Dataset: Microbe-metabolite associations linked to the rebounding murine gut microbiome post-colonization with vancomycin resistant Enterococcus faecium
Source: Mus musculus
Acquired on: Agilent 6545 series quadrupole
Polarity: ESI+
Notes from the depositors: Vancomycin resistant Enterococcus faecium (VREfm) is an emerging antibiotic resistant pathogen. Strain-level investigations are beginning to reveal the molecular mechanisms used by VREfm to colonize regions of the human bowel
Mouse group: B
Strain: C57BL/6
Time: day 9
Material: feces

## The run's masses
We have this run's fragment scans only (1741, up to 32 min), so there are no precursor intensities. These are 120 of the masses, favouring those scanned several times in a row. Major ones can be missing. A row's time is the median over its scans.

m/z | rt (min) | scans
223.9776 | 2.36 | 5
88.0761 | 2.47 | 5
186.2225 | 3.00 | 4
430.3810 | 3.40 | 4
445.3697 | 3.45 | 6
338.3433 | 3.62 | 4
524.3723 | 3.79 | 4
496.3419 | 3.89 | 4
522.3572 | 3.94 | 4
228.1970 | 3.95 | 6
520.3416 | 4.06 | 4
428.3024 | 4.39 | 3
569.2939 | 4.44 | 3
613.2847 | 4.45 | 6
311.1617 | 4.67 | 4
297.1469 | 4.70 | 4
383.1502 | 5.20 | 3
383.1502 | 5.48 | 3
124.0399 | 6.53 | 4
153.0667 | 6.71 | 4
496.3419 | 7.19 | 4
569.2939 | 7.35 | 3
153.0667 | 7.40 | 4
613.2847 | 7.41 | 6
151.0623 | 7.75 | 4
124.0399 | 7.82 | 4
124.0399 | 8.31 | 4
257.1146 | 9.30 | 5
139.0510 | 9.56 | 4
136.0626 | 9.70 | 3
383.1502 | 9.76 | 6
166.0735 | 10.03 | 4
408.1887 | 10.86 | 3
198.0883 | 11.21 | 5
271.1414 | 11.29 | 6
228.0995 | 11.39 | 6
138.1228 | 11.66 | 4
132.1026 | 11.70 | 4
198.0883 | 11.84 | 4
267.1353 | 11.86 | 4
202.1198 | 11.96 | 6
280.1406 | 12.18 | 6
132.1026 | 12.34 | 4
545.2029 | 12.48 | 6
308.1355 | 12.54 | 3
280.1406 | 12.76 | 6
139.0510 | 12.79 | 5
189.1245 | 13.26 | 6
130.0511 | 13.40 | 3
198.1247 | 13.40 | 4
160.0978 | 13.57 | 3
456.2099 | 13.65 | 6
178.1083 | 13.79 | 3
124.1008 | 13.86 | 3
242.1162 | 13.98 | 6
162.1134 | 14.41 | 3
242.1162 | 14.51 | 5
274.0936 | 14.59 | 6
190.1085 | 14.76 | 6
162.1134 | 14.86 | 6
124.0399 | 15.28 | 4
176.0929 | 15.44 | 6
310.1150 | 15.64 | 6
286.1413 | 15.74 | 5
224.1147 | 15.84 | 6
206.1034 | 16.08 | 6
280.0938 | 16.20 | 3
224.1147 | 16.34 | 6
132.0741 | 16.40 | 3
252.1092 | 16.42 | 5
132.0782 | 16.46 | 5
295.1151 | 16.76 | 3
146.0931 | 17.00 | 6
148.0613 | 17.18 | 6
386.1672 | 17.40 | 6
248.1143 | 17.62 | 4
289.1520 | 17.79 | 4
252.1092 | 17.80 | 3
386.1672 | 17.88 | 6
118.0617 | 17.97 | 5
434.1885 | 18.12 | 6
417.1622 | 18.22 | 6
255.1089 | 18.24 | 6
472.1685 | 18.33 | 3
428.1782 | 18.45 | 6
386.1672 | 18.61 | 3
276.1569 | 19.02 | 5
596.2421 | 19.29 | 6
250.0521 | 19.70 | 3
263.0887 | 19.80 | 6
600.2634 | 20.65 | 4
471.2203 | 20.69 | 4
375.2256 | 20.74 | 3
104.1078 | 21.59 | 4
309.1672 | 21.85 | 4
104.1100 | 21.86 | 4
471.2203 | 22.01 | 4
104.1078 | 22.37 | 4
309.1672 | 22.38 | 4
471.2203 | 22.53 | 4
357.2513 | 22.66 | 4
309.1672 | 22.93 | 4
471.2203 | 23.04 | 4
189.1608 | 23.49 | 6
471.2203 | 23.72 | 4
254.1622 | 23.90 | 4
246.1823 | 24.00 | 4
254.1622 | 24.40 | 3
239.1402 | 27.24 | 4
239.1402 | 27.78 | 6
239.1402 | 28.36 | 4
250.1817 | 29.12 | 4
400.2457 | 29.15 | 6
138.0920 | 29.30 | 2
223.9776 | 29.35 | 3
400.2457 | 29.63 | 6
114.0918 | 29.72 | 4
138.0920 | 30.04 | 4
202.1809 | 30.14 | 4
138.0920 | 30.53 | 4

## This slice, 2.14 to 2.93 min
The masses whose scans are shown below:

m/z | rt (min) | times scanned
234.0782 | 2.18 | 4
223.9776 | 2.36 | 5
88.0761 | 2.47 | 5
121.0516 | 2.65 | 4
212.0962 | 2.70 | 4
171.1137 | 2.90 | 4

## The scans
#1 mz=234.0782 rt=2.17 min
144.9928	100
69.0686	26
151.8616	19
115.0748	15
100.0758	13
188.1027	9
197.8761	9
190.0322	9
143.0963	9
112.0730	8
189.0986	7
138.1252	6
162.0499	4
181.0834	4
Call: C7H17NNaO4S+; most likely C7H17NO4S as [M+Na]+. No structure assigned. Class: Organic sulfonic acids and derivatives. A better scan would help confirm this.
Chance of each structure for C7H17NO4S [M+Na]+: C[N+](C)(CCO)CCCS(=O)(=O)[O-] 44%; other 56%
Peak formulas, by exact mass: m/z 144.9928 C3H6NaO3S+ (C4H11NO lost); m/z 138.1252 C7H17NNa+ (O4S lost); m/z 115.0748 C6H11O2+; m/z 112.0730 C4H11NNaO+; m/z 100.0758 C5H10NO+

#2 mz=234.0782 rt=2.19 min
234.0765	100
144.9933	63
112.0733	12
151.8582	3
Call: C7H17NNaO4S+; most likely C7H17NO4S as [M+Na]+. No structure assigned. Class: Organic sulfonic acids and derivatives.
Chance of each structure for C7H17NO4S [M+Na]+: C[N+](C)(CCO)CCCS(=O)(=O)[O-] 32%; other 68%
Peak formulas, by exact mass: m/z 234.0765 precursor; m/z 144.9933 C3H6NaO3S+ (C4H11NO lost); m/z 112.0733 C4H11NNaO+

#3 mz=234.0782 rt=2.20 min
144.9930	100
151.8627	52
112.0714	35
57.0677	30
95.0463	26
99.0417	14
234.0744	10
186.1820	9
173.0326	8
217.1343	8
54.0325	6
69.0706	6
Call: C7H17NNaO4S+; most likely C7H17NO4S as [M+Na]+. No structure assigned. Class: Organic sulfonic acids and derivatives. A better scan would help confirm this.
Chance of each structure for C7H17NO4S [M+Na]+: C[N+](C)(CCO)CCCS(=O)(=O)[O-] 46%; other 54%
Peak formulas, by exact mass: m/z 234.0744 precursor; m/z 144.9930 C3H6NaO3S+ (C4H11NO lost); m/z 99.0417 C3H8NaO2+; m/z 95.0463 C4H8NaO+; m/z 69.0706 C5H9+

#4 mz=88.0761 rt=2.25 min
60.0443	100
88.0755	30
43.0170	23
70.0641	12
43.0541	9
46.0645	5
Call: [M+H]+ of C4H9NO; best candidate, uncertain: N-ethylacetamide, CCNC(C)=O.
Chance of each structure for C4H9NO [M+H]+: N-ethylacetamide, CCNC(C)=O 62%; other 38%
Peak formulas, by exact mass: m/z 88.0755 precursor; m/z 70.0641 C4H8N+ (H2O lost); m/z 60.0443 C2H6NO+ (C2H4 lost); m/z 46.0645 C2H8N+ (C2H2O lost); m/z 43.0541 C3H7+ (CH3NO lost); m/z 43.0170 C2H3O+ (C2H7N lost)

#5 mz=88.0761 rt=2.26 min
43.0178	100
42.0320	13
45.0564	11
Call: C4H10NO+; most likely C4H9NO as [M+H]+. No structure assigned.
Chance of each structure for C4H9NO [M+H]+: N-ethylacetamide, CCNC(C)=O 9%; ethyl ethanimidate, CCOC(C)=N 5%; Dimethylacetamide, CC(=O)N(C)C 4%; other 82%
Peak formulas, by exact mass: m/z 43.0178 C2H3O+ (C2H7N lost)

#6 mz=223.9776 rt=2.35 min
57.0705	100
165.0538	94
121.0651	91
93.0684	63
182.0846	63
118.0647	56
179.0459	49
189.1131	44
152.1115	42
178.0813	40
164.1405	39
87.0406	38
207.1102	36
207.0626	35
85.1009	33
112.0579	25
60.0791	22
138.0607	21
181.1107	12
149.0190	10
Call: No annotation.

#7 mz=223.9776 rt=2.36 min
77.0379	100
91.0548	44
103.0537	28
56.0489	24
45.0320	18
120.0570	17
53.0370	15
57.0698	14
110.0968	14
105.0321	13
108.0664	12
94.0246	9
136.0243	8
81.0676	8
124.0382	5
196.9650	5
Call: No confident match or formula.

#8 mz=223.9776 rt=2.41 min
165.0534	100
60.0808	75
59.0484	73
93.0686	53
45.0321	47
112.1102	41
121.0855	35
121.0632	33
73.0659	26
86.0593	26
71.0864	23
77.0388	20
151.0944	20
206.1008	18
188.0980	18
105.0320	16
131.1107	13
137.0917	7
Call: Unknown.

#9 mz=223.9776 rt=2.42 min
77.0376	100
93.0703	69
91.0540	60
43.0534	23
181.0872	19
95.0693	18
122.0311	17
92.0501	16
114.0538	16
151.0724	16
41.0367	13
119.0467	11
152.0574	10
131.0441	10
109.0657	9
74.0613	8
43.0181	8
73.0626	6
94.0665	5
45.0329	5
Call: Not annotated.

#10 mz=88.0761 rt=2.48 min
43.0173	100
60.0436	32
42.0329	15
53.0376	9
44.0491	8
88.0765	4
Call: [M+H]+ of C4H9NO; best candidate, uncertain: N-ethylacetamide, CCNC(C)=O.
Chance of each structure for C4H9NO [M+H]+: N-ethylacetamide, CCNC(C)=O 63%; other 37%
Peak formulas, by exact mass: m/z 60.0436 C2H6NO+ (C2H4 lost); m/z 53.0376 C4H5+ (H2O + NH3 lost); m/z 44.0491 C2H6N+ (C2H4O lost); m/z 43.0173 C2H3O+ (C2H7N lost); m/z 42.0329 C2H4N+ (C2H6O lost)

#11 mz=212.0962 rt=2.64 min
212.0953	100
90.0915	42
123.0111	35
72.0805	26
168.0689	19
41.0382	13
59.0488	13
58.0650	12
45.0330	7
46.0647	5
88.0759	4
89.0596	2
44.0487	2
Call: Composition C7H18NO4S+; not identified further. Class: Organic sulfonic acids and derivatives.
Peak formulas, by exact mass: m/z 212.0953 precursor; m/z 168.0689 C5H14NO3S+ (C2H4O lost); m/z 123.0111 C3H7O3S+ (C4H11NO lost); m/z 90.0915 C4H12NO+; m/z 89.0596 C4H9O2+; m/z 88.0759 C4H10NO+; m/z 72.0805 C4H10N+; m/z 59.0488 C3H7O+; m/z 58.0650 C3H8N+; m/z 46.0647 C2H8N+; m/z 45.0330 C2H5O+; m/z 44.0487 C2H6N+; m/z 41.0382 C3H5+

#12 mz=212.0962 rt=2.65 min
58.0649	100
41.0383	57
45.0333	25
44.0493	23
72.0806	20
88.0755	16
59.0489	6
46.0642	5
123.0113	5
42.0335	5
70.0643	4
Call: Likely C[N+](C)(CCO)CCCS(=O)(=O)[O-] (C7H18NO4S, [M]+). Class: Organic sulfonic acids and derivatives.
Chance of each structure for C7H17NO4S [M]+: C[N+](C)(CCO)CCCS(=O)(=O)[O-] 81%; other 19%
Peak formulas, by exact mass: m/z 123.0113 C3H7O3S+ (C4H11NO lost); m/z 88.0755 C4H10NO+; m/z 72.0806 C4H10N+; m/z 70.0643 C4H8N+; m/z 59.0489 C3H7O+; m/z 58.0649 C3H8N+ dimethyliminium; m/z 46.0642 C2H8N+; m/z 45.0333 C2H5O+; m/z 44.0493 C2H6N+; m/z 42.0335 C2H4N+; m/z 41.0383 C3H5+

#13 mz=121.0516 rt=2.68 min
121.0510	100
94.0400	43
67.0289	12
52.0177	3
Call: Likely Purine, c1ncc2nc[nH]c2n1 (C5H4N4, [M+H]+).
Chance of each structure for C5H4N4 [M+H]+: Purine, c1ncc2nc[nH]c2n1 86%; other 14%
Peak formulas, by exact mass: m/z 121.0510 precursor; m/z 94.0400 C4H4N3+ (HCN lost); m/z 67.0289 C3H3N2+ (C2H2N2 lost); m/z 52.0177 C3H2N+ (C2H3N3 lost)

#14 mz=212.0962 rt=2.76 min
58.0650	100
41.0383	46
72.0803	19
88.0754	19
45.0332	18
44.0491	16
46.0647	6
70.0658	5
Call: Likely C[N+](C)(CCO)CCCS(=O)(=O)[O-] (C7H18NO4S, [M]+). Class: Organic sulfonic acids and derivatives.
Chance of each structure for C7H17NO4S [M]+: C[N+](C)(CCO)CCCS(=O)(=O)[O-] 81%; other 19%
Peak formulas, by exact mass: m/z 88.0754 C4H10NO+; m/z 72.0803 C4H10N+; m/z 70.0658 C4H8N+; m/z 58.0650 C3H8N+ dimethyliminium; m/z 46.0647 C2H8N+; m/z 45.0332 C2H5O+; m/z 44.0491 C2H6N+; m/z 41.0383 C3H5+

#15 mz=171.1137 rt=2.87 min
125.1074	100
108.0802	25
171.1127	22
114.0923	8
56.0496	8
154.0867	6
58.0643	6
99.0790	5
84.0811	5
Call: C8H15N2O2+; most likely C8H14N2O2 as [M+H]+. No structure assigned. Class: Carboxylic acids and derivatives.
Peak formulas, by exact mass: m/z 171.1127 precursor; m/z 154.0867 C8H12NO2+ (NH3 lost); m/z 125.1074 C7H13N2+ (CH2O2 lost); m/z 108.0802 C7H10N+ (CH5NO2 lost); m/z 84.0811 C5H10N+ (C3H5NO2 lost); m/z 58.0643 C3H8N+; m/z 56.0496 C3H6N+

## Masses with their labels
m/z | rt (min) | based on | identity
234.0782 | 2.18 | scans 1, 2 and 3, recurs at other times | probably C7H17NO4S [M+Na]+ (perhaps background, or a peak's tail)
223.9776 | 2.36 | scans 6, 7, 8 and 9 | no label
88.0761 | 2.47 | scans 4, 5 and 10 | tentatively N-ethylacetamide, C4H9NO [M+H]+
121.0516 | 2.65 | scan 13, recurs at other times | likely Purine, C5H4N4 [M+H]+ (perhaps background, or a peak's tail)
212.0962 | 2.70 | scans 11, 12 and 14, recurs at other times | likely C[N+](C)(CCO)CCCS(=O)(=O)[O-], C7H18NO4S [M]+, usually a lab contaminant (perhaps background, or a peak's tail)
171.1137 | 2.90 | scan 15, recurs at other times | probably C8H14N2O2 [M+H]+ (perhaps background, or a peak's tail)